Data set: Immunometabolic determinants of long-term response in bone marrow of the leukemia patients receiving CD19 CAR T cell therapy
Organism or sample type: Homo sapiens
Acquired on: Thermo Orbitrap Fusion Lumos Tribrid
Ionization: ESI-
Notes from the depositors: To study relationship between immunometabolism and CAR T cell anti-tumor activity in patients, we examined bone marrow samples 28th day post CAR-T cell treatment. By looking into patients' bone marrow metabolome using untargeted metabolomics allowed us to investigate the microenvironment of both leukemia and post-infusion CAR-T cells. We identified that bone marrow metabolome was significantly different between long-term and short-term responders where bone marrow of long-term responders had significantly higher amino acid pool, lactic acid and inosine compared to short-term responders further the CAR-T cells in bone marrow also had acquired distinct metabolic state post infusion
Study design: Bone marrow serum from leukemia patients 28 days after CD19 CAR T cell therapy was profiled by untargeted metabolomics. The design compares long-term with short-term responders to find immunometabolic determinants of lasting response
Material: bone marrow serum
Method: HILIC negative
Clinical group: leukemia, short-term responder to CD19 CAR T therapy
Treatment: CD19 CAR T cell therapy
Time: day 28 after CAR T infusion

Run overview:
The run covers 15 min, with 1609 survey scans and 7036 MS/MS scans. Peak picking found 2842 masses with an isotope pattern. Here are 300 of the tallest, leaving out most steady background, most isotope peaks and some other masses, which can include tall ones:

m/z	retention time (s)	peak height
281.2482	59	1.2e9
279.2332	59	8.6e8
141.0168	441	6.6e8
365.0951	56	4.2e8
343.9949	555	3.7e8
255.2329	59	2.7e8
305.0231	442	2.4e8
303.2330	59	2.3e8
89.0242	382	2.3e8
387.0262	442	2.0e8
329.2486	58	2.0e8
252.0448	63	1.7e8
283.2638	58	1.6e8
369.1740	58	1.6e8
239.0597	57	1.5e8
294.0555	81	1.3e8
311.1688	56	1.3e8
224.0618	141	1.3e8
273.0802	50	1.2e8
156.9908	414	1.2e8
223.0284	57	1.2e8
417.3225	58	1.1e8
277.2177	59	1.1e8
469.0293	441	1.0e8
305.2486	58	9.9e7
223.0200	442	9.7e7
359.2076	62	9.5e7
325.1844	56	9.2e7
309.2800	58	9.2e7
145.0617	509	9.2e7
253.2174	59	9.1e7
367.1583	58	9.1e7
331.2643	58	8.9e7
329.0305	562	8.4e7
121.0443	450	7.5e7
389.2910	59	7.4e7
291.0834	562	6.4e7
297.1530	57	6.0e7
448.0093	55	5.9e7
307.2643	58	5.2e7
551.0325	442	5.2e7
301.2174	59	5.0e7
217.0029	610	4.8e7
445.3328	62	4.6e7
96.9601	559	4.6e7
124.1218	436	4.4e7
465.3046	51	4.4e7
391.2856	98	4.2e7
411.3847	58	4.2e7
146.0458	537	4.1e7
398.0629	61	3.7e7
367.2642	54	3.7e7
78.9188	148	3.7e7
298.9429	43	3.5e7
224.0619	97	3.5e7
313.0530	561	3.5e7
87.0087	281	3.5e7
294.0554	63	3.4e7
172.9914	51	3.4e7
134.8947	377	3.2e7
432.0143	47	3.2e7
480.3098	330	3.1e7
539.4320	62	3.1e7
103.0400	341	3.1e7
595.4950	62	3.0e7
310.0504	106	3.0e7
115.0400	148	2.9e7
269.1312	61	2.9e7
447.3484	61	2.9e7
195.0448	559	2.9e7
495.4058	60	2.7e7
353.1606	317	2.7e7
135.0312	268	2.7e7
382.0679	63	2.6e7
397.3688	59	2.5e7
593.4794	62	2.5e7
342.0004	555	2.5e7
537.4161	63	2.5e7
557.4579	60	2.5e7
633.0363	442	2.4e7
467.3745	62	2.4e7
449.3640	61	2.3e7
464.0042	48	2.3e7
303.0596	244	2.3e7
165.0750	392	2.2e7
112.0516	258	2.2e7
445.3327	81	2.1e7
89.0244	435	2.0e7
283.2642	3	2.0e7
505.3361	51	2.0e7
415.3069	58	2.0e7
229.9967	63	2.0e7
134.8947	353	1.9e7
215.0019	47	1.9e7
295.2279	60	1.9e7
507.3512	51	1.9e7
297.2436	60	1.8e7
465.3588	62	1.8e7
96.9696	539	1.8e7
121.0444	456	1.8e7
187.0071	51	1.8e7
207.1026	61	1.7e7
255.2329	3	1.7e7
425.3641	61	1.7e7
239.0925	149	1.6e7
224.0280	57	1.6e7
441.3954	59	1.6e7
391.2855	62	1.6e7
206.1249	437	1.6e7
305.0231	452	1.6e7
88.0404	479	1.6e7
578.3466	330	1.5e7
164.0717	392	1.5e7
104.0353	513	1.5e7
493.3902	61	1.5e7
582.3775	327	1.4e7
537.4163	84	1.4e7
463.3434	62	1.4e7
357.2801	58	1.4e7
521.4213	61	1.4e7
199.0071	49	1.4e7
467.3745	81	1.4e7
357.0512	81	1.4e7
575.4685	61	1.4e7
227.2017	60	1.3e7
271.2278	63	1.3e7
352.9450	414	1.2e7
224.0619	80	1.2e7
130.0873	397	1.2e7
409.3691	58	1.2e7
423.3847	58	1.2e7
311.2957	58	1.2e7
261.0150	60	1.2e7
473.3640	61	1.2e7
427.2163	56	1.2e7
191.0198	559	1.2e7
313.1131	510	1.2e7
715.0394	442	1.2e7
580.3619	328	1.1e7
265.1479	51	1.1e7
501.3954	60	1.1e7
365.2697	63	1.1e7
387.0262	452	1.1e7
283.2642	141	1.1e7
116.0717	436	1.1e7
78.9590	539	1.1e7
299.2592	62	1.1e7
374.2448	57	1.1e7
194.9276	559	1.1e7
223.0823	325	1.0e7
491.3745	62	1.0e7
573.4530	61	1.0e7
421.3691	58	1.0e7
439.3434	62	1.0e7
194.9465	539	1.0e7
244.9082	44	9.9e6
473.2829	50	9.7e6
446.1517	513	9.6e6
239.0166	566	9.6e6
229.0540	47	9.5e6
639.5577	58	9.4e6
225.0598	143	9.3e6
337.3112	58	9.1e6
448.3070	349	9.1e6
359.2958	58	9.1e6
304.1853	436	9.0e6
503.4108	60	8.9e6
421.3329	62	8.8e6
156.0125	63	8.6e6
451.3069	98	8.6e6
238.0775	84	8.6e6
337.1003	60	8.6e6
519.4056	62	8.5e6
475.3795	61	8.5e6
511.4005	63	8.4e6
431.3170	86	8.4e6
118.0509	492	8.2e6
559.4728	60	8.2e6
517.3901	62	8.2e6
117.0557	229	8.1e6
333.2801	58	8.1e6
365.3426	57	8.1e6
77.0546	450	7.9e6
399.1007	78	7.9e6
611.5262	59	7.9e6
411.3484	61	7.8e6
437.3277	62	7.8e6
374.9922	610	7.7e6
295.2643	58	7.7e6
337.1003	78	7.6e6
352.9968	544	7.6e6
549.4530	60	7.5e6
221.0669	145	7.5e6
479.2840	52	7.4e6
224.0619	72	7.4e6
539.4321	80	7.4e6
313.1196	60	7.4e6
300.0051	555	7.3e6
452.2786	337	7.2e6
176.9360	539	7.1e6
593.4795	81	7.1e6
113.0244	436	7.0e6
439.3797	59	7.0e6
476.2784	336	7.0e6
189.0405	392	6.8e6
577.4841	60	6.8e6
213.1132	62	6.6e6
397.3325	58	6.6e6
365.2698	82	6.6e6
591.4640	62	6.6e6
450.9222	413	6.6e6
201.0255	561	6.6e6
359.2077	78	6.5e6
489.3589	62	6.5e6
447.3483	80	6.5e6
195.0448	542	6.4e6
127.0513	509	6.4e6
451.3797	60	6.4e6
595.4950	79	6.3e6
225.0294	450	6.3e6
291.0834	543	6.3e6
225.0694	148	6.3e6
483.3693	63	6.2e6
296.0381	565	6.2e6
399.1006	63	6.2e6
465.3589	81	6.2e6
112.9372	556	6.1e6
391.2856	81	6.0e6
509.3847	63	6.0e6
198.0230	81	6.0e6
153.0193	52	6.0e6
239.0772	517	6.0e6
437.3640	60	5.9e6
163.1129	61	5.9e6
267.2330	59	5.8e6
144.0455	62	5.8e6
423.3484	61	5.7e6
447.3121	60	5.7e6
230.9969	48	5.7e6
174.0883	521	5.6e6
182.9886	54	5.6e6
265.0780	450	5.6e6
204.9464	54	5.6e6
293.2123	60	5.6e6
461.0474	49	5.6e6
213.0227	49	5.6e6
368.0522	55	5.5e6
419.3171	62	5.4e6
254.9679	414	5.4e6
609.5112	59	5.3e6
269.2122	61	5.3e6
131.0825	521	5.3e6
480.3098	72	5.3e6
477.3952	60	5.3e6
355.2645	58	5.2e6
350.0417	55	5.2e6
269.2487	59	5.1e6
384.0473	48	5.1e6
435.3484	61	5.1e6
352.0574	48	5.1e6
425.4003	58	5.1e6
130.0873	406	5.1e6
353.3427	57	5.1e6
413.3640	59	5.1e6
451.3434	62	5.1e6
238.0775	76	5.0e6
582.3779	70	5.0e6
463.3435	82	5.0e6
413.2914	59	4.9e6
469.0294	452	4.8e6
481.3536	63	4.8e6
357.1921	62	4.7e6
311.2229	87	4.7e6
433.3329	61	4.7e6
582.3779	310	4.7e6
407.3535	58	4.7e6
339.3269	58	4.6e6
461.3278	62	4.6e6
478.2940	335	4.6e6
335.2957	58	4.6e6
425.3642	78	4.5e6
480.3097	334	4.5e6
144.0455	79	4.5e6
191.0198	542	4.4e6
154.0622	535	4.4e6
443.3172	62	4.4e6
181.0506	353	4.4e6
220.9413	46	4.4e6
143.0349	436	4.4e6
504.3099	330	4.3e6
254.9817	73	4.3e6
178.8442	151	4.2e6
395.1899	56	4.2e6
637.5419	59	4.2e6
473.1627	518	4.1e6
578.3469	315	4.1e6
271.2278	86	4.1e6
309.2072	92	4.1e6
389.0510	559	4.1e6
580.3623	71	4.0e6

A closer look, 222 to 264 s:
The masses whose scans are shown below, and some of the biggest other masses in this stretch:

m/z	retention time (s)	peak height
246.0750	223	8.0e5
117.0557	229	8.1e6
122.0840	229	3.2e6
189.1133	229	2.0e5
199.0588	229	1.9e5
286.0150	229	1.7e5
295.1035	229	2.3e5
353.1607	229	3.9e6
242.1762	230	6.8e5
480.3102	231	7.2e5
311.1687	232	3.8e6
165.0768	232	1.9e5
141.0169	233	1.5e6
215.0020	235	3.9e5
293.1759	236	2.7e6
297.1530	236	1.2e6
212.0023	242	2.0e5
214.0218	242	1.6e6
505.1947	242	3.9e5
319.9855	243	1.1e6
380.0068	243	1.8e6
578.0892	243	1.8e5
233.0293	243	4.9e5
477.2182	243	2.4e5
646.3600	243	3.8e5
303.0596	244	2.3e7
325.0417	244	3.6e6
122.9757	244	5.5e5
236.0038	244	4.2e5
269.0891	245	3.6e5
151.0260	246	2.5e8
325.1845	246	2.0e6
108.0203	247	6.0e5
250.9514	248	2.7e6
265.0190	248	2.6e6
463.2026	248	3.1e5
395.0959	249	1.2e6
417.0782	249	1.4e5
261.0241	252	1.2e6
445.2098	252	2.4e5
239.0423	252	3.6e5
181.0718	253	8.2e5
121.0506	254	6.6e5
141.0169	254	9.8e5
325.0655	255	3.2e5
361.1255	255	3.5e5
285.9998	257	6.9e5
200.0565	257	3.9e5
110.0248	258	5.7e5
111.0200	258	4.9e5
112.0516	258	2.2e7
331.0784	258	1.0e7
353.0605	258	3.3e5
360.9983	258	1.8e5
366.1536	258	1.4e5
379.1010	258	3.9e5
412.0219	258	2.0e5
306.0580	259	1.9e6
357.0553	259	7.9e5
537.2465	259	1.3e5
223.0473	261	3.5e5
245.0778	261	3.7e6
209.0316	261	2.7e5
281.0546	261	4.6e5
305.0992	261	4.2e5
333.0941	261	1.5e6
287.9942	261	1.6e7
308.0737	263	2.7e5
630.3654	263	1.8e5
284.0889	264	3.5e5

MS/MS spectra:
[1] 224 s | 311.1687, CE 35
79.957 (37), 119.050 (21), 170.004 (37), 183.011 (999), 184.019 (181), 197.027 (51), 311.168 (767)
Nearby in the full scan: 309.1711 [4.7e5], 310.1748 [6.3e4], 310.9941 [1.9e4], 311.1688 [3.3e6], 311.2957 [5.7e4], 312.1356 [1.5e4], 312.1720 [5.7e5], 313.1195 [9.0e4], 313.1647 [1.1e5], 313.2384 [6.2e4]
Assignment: Assigned product ions: 197.027 C9H9O3S-, 183.011 C8H7O3S-. Ion C17H27O3S-, likely [M-H]- of C17H28O3S; structure open. Likely class: Benzene and substituted derivatives.
Ranked candidates for C17H28O3S [M-H]-: 0.13 4-undecan-3-ylbenzenesulfonic acid, CCCCCCCCC(CC)c1ccc(S(=O)(=O)O)cc1 | 0.11 4-undecan-6-ylbenzenesulfonic acid, CCCCCC(CCCCC)c1ccc(S(=O)(=O)O)cc1 | 0.07 C11-LAS, CCCCCCC(CCCC)c1ccc(S(=O)(=O)O)cc1 | 0.07 4-undecan-2-ylbenzenesulfonic acid, CCCCCCCCCC(C)c1ccc(S(=O)(=O)O)cc1 | 0.62 something else

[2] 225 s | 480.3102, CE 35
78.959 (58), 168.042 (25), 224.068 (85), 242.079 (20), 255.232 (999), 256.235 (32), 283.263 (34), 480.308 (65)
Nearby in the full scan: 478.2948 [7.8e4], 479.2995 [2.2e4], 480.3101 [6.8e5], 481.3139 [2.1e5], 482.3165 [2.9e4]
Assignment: Assigned product ions: 255.232 C16H31O2-, 224.068 C7H15NO5P-. Ion C23H47NO7P-, likely [M-H]- of C23H48NO7P; structure open. Likely class: Glycerophospholipids.

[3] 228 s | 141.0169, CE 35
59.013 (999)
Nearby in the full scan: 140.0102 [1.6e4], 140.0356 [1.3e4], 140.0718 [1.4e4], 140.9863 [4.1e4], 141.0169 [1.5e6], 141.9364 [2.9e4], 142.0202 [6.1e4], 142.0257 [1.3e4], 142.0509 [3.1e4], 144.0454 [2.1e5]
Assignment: Tentative composition C4H6NaO4-. This ion alone may not settle the call.

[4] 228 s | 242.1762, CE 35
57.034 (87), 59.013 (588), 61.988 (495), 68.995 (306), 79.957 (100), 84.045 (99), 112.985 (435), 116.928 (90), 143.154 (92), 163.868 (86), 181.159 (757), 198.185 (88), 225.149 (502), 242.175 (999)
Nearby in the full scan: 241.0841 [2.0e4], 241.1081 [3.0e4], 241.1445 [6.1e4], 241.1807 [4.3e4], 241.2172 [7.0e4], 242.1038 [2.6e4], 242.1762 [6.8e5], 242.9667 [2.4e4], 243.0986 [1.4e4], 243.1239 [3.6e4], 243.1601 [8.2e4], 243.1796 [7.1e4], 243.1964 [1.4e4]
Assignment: Assigned product ions: 225.149 C13H21O3-, 198.185 C12H24NO-, 181.159 C12H21O-, 84.045 C4H6NO-, 59.013 C2H3O2-, 57.034 C3H5O-. Composition C13H24NO3-; not identified further.

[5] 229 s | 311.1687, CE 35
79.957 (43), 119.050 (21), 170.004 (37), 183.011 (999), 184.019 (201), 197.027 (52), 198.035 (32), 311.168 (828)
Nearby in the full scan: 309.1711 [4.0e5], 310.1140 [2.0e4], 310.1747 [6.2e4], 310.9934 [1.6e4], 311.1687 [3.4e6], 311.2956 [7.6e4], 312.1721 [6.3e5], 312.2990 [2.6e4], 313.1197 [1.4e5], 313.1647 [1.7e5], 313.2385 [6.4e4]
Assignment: Fragments: 197.027 C9H9O3S-, 183.011 C8H7O3S-. Ion C17H27O3S-, likely [M-H]- of C17H28O3S; structure open. Likely class: Benzene and substituted derivatives.
Ranked candidates for C17H28O3S [M-H]-: 0.13 4-undecan-3-ylbenzenesulfonic acid, CCCCCCCCC(CC)c1ccc(S(=O)(=O)O)cc1 | 0.11 4-undecan-6-ylbenzenesulfonic acid, CCCCCC(CCCCC)c1ccc(S(=O)(=O)O)cc1 | 0.07 C11-LAS, CCCCCCC(CCCC)c1ccc(S(=O)(=O)O)cc1 | 0.07 4-undecan-2-ylbenzenesulfonic acid, CCCCCCCCCC(C)c1ccc(S(=O)(=O)O)cc1 | 0.62 something else

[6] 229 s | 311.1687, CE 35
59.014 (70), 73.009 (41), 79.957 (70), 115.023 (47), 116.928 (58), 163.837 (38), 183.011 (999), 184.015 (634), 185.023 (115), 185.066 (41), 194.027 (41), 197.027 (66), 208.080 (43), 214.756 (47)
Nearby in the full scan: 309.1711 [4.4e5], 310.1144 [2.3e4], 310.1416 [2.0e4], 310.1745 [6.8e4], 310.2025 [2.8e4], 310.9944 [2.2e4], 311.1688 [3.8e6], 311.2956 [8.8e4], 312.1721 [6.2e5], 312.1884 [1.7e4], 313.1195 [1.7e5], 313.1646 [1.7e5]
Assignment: Ion C17H27O3S-, likely [M-H]- of C17H28O3S; structure open. Likely class: Benzene and substituted derivatives.
Ranked candidates for C17H28O3S [M-H]-: 0.08 4-undecan-3-ylbenzenesulfonic acid, CCCCCCCCC(CC)c1ccc(S(=O)(=O)O)cc1 | 0.06 4-undecylbenzenesulfonic acid, CCCCCCCCCCCc1ccc(S(=O)(=O)O)cc1 | 0.04 C11-LAS, CCCCCCC(CCCC)c1ccc(S(=O)(=O)O)cc1 | 0.04 4-undecan-2-ylbenzenesulfonic acid, CCCCCCCCCC(C)c1ccc(S(=O)(=O)O)cc1 | 0.03 4-undecan-4-ylbenzenesulfonic acid, CCCCCCCC(CCC)c1ccc(S(=O)(=O)O)cc1 (in silico) | 0.75 something else

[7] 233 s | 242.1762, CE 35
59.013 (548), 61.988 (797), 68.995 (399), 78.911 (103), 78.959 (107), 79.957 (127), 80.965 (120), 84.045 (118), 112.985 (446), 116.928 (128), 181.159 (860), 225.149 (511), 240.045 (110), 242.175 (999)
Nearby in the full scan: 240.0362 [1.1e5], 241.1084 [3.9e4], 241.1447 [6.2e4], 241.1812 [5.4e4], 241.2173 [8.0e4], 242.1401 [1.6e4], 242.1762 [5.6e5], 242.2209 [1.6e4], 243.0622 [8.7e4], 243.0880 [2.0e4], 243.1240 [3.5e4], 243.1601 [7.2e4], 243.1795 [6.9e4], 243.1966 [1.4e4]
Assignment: Fragments: 181.159 C12H21O-, 59.013 C2H3O2-. Composition C13H24NO3-; not identified further.

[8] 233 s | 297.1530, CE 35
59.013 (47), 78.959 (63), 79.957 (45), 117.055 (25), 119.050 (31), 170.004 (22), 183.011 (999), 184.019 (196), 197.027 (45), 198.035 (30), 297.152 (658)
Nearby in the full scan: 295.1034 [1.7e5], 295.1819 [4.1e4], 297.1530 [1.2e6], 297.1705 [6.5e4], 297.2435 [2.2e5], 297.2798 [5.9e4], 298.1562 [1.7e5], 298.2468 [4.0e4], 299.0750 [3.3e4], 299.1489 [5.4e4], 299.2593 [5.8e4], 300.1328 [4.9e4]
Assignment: Fragment formulas: 197.027 C9H9O3S-, 183.011 C8H7O3S-, 59.013 C2H3O2-. Ion C16H25O3S-, likely [M-H]- of C16H26O3S; structure open. Likely class: Benzene and substituted derivatives.
Ranked candidates for C16H26O3S [M-H]-: 0.12 4-decan-3-ylbenzenesulfonic acid, CCCCCCCC(CC)c1ccc(S(=O)(=O)O)cc1 | 0.07 4-decan-2-ylbenzenesulfonic acid, CCCCCCCCC(C)c1ccc(S(=O)(=O)O)cc1 | 0.05 4-decylbenzenesulfonic acid, CCCCCCCCCCc1ccc(S(=O)(=O)O)cc1 | 0.04 4-decan-5-ylbenzenesulfonic acid, CCCCCC(CCCC)c1ccc(S(=O)(=O)O)cc1 | 0.04 C10-LAS, CCCCCCC(CCC)c1ccc(S(=O)(=O)O)cc1 | 0.68 something else

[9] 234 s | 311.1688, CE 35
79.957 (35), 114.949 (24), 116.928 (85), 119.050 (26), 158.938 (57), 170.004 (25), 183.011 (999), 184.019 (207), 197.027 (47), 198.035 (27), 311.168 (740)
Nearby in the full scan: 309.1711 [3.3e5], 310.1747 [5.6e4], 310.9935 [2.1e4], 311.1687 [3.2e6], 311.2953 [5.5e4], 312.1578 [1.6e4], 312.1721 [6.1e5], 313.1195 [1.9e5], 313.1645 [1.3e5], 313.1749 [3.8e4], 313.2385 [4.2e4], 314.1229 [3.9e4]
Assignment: Fragments: 197.027 C9H9O3S-, 183.011 C8H7O3S-. Ion C17H27O3S-, likely [M-H]- of C17H28O3S; structure open. Likely class: Benzene and substituted derivatives.
Ranked candidates for C17H28O3S [M-H]-: 0.13 4-undecan-3-ylbenzenesulfonic acid, CCCCCCCCC(CC)c1ccc(S(=O)(=O)O)cc1 | 0.11 4-undecan-6-ylbenzenesulfonic acid, CCCCCC(CCCCC)c1ccc(S(=O)(=O)O)cc1 | 0.07 C11-LAS, CCCCCCC(CCCC)c1ccc(S(=O)(=O)O)cc1 | 0.07 4-undecan-2-ylbenzenesulfonic acid, CCCCCCCCCC(C)c1ccc(S(=O)(=O)O)cc1 | 0.62 something else

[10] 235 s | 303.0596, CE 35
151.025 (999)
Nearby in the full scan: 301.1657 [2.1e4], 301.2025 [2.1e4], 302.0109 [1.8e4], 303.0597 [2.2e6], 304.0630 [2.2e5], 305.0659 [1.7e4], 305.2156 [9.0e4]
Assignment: Composition C10H7N8O4-; not identified further.

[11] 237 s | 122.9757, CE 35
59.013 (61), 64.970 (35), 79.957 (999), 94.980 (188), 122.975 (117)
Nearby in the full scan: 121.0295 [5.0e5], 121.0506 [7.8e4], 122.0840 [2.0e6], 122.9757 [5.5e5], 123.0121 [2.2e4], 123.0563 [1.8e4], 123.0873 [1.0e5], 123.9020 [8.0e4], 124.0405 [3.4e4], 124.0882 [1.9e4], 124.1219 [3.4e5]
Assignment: Assigned ions: 94.980 CH3O3S-, 59.013 C2H3O2-. Ion C2H3O4S-, likely [M-H]- of C2H4O4S; structure open. Likely class: Organic sulfonic acids and derivatives.
Ranked candidates for C2H4O4S [M-H]-: 0.48 Sulfoacetaldehyde, O=CCS(=O)(=O)O | 0.04 oxirane-2-sulfonic acid, O=S(=O)(O)C1CO1 | 0.48 something else

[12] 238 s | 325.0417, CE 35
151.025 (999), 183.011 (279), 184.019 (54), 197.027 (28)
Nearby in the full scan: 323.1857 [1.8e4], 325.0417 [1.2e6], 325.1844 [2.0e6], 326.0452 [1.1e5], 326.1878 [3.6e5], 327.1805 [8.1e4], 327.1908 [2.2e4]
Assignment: Composition C10H6N8NaO4-; not identified further. This ion alone may not settle the call.

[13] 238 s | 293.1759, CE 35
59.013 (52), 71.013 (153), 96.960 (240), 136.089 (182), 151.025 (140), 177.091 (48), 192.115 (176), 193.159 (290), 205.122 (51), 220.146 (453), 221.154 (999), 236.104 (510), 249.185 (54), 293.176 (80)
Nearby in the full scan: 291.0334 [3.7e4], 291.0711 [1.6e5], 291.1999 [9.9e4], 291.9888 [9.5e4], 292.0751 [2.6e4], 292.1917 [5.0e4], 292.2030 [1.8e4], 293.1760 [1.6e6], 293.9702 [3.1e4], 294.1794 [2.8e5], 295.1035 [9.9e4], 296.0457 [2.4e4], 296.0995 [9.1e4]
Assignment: Composition C17H25O4-; not identified further. Likely class: Prenol lipids.

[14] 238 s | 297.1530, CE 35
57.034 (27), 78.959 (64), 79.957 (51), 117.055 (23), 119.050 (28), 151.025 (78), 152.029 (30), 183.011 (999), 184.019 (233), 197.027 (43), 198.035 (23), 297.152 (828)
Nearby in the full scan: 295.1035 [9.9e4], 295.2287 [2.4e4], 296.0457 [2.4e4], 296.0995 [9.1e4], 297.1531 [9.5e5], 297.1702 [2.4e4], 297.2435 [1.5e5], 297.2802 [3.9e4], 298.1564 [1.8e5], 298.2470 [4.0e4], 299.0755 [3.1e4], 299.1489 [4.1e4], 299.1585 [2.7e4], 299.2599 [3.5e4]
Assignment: Peaks explained: 197.027 C9H9O3S-, 183.011 C8H7O3S-. Ion C16H25O3S-, likely [M-H]- of C16H26O3S; structure open. Likely class: Benzene and substituted derivatives.
Ranked candidates for C16H26O3S [M-H]-: 0.11 4-decan-3-ylbenzenesulfonic acid, CCCCCCCC(CC)c1ccc(S(=O)(=O)O)cc1 | 0.07 4-decan-2-ylbenzenesulfonic acid, CCCCCCCCC(C)c1ccc(S(=O)(=O)O)cc1 | 0.05 4-decylbenzenesulfonic acid, CCCCCCCCCCc1ccc(S(=O)(=O)O)cc1 | 0.04 4-decan-5-ylbenzenesulfonic acid, CCCCCC(CCCC)c1ccc(S(=O)(=O)O)cc1 | 0.04 C10-LAS, CCCCCCC(CCC)c1ccc(S(=O)(=O)O)cc1 | 0.69 something else

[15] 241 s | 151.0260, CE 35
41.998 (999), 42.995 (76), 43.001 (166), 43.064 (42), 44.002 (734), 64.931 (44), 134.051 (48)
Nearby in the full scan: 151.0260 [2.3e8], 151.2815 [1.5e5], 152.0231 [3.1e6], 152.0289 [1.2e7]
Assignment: [M-H]- of C5H4N4O2; best candidate, uncertain: Oxypurinol, O=c1nc2[nH][nH]cc-2c(=O)[nH]1.
Ranked candidates for C5H4N4O2 [M-H]-: 0.68 Oxypurinol, O=c1nc2[nH][nH]cc-2c(=O)[nH]1 | 0.32 something else

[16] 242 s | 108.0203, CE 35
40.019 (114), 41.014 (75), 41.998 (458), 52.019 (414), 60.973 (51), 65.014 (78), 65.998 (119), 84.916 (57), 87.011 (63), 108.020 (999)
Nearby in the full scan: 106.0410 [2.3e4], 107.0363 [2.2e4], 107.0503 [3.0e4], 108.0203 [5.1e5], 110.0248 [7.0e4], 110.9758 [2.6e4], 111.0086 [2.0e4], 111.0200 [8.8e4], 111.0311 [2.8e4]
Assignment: Fragment formulas: 65.998 C3NO-, 52.019 C3H2N-, 41.998 CNO-, 40.019 C2H2N-. Ion C4H2N3O-, likely [M-H]- of C4H3N3O; structure open.
Ranked candidates for C4H3N3O [M-H]-: 0.36 3-oxo-1,2-dihydropyrazole-4-carbonitrile, N#Cc1c[nH][nH]c1=O | 0.08 4-iminopyridazin-3-one, N=C1C=CN=NC1=O | 0.56 something else

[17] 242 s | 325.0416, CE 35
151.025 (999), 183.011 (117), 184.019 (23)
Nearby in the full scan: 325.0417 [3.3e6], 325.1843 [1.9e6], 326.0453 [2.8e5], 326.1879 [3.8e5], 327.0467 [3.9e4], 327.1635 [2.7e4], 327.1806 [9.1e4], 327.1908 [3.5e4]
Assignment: Appears at about the same time as scan 15, and the two masses fit one molecule, C5H4N4O2, as [M-H]- there and [2M+Na-2H]- here. That would make the ion C10H6N8NaO4-.

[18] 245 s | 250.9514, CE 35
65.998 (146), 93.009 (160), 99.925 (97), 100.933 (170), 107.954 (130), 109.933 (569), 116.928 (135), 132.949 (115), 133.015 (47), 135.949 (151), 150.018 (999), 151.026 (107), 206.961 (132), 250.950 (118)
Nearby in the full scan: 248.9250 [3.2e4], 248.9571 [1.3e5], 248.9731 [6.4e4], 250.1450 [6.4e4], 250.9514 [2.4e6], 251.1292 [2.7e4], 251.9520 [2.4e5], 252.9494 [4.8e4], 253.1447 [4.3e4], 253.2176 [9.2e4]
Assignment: Likely inorganic or metal-containing ion.

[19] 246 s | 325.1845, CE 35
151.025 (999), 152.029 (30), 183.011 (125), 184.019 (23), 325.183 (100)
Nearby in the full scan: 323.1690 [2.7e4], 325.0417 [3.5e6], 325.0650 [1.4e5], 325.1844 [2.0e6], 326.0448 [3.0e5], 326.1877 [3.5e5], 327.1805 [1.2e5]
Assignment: Composition C18H29O3S-; not identified further. This scan alone may not settle the call. Much of the strong signal is not assigned to this ion. The spectrum may be mixed.

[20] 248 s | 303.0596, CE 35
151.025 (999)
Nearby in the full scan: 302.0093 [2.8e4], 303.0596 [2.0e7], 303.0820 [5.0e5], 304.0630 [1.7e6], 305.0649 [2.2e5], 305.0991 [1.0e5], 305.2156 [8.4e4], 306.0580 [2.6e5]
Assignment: Elutes with scan 15, and the two masses fit one molecule, C5H4N4O2, as [M-H]- there and [2M-H]- here. That would make the ion C10H7N8O4-.

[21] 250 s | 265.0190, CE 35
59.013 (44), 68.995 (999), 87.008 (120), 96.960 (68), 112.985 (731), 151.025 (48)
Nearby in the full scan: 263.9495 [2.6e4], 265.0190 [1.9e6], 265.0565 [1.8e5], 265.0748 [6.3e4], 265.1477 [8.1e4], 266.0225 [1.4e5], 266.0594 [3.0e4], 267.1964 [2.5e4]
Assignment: Comes out with scan 15, and the two masses fit one molecule, C5H4N4O2, as [M-H]- there and [M+CF3COO]- here. [M+CF3COO]- of C5H4N4O2; best candidate, uncertain: Oxypurinol, O=c1nc2[nH][nH]cc-2c(=O)[nH]1. This ion alone may not settle the call.

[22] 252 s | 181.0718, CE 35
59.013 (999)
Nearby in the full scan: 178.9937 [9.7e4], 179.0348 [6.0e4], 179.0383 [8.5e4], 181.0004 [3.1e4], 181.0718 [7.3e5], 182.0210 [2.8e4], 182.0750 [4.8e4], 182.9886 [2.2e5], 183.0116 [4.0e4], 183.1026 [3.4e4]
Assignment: Ion C6H13O6-, likely [M-H]- of C6H14O6; structure open.
Ranked candidates: 0.14 Mannitol, OCC(O)C(O)C(O)C(O)CO as [M-H]- | 0.05 3-methylperoxypropane-1,2-diol, COOCC(O)CO as [M+CH3COO]- | 0.81 something else

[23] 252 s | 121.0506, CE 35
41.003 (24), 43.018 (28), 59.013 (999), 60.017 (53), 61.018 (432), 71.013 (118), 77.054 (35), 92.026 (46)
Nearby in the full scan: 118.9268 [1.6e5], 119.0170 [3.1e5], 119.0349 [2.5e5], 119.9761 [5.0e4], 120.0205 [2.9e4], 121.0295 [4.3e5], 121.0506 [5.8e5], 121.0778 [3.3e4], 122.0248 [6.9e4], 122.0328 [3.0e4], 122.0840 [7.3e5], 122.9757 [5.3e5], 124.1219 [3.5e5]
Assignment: Assigned product ions: 71.013 C3H3O2-, 59.013 C2H3O2-. [M-H]- of C4H10O4; best candidate, uncertain: Erythritol, OCC(O)C(O)CO. Likely class: Organooxygen compounds.
Ranked candidates for C4H10O4 [M-H]-: 0.56 Erythritol, OCC(O)C(O)CO | 0.07 butane-1,2,3,3-tetrol, CC(O)(O)C(O)CO | 0.04 butane-1,1,3,4-tetrol, OCC(O)CC(O)O | 0.03 3-hydroperoxybutane-1,2-diol, CC(OO)C(O)CO | 0.30 something else

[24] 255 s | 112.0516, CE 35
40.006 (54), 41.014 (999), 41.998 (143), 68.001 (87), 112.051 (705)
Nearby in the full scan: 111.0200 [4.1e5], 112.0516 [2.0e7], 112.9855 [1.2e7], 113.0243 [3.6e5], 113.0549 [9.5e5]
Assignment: [M-H]- of C4H7N3O, probably Creatinine, CN1CC(=O)NC1=N. Likely class: Carboxylic acids and derivatives.
Ranked candidates for C4H7N3O [M-H]-: 0.75 Creatinine, CN1CC(=O)NC1=N | 0.04 2-amino-N-cyanopropanamide, CC(N)C(=O)NC#N | 0.21 something else

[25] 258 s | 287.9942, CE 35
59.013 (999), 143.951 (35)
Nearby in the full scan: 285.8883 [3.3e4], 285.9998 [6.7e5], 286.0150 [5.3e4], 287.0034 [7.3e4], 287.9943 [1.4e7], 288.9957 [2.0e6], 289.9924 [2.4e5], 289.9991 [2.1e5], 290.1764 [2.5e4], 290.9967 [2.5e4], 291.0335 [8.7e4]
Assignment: Small ions: 59.013 C2H3O2-. Formula candidates: C8H8N3O5P2-, score 0.45. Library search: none.

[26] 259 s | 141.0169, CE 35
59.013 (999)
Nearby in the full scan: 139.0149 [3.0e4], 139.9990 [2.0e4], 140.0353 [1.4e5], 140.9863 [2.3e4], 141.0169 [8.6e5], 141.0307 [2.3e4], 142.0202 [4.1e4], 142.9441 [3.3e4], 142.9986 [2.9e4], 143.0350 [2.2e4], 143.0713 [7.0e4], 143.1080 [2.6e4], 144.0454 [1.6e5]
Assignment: Composition C4H6NaO4-; not identified further. This ion alone may not settle the call.

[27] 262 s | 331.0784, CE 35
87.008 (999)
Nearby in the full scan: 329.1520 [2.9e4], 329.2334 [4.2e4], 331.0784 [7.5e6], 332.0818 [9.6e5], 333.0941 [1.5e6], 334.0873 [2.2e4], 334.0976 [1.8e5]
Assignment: Tentative composition C12H15N2O9-.

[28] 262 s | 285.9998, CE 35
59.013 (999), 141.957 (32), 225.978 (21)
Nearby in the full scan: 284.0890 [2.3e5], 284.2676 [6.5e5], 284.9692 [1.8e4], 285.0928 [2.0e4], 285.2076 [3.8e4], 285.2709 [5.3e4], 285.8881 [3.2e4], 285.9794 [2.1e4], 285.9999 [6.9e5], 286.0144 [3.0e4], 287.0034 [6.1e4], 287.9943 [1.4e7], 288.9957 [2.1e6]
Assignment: Small ions: 59.013 C2H3O2-. Formula candidates: C5H10N3O7P2-, score 0.11. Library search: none.

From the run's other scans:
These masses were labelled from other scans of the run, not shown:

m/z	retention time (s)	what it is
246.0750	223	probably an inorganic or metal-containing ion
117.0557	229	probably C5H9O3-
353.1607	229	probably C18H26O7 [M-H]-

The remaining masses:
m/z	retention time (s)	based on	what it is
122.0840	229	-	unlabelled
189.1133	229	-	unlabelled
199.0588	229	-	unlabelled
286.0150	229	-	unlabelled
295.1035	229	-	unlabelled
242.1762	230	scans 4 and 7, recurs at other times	C13H24NO3- (perhaps background, or a peak's tail)
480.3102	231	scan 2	probably C23H48NO7P [M-H]-
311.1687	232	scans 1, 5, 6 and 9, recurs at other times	probably C17H28O3S [M-H]- (perhaps background, or a peak's tail)
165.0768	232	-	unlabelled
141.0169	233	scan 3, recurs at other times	tentatively C4H6NaO4- (perhaps background, or a peak's tail)
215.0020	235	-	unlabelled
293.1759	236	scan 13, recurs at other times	C17H25O4- (perhaps background, or a peak's tail)
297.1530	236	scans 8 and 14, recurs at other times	probably C16H26O3S [M-H]- (perhaps background, or a peak's tail)
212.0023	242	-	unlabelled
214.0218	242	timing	probably [M+NO3]- of the molecule that gives 151.0260 (tentatively Oxypurinol)
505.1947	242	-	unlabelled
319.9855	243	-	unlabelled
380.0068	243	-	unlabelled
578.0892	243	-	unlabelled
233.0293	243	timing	probably [M-H+CH3COONa]- of the molecule that gives 151.0260 (tentatively Oxypurinol)
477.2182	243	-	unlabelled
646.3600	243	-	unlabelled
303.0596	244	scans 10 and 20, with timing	probably [2M-H]- of the molecule that gives 151.0260 (tentatively Oxypurinol)
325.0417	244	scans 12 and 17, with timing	probably [2M+Na-2H]- of the molecule that gives 151.0260 (tentatively Oxypurinol)
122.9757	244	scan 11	probably C2H4O4S [M-H]-
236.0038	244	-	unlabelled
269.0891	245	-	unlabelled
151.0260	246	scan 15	tentatively Oxypurinol, C5H4N4O2 [M-H]-
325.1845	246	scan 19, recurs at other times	probably C18H29O3S- (the spectrum may be mixed) (perhaps background, or a peak's tail)
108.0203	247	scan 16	probably C4H3N3O [M-H]-
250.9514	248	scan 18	probably an inorganic or metal-containing ion
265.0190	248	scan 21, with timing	probably [M+CF3COO]- of the molecule that gives 151.0260 (tentatively Oxypurinol)
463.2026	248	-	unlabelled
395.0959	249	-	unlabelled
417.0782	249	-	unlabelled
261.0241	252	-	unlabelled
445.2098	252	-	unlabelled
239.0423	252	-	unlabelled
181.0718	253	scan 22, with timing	probably [M+CH3COO]- of the molecule that gives 121.0506 (tentatively Erythritol)
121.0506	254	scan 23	tentatively Erythritol, C4H10O4 [M-H]-
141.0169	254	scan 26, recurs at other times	probably C4H6NaO4- (perhaps background, or a peak's tail)
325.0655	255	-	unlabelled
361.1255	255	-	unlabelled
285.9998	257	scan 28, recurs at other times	unlabelled (perhaps background, or a peak's tail)
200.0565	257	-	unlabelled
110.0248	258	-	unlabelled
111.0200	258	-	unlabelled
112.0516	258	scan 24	likely Creatinine, C4H7N3O [M-H]-
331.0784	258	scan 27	tentatively C12H15N2O9-
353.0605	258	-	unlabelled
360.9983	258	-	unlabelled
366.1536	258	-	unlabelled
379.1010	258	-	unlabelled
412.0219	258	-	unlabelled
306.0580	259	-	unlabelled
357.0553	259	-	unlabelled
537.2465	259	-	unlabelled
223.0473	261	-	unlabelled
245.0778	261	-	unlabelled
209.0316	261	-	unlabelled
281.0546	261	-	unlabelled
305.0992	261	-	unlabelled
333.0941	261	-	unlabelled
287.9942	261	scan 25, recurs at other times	unlabelled (perhaps background, or a peak's tail)
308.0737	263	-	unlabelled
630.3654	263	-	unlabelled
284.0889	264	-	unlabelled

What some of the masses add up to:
- At 246 s, 6 masses probably come from one molecule, tentatively Oxypurinol (C5H4N4O2): 151.0260 [M-H]-, 214.0218 [M+NO3]-, 233.0293 [M-H+CH3COONa]-, 265.0190 [M+CF3COO]-, 303.0596 [2M-H]- and 325.0417 [2M+Na-2H]-.
- At 254 s, 2 masses probably come from one molecule, tentatively Erythritol (C4H10O4): 121.0506 [M-H]- and 181.0718 [M+CH3COO]-.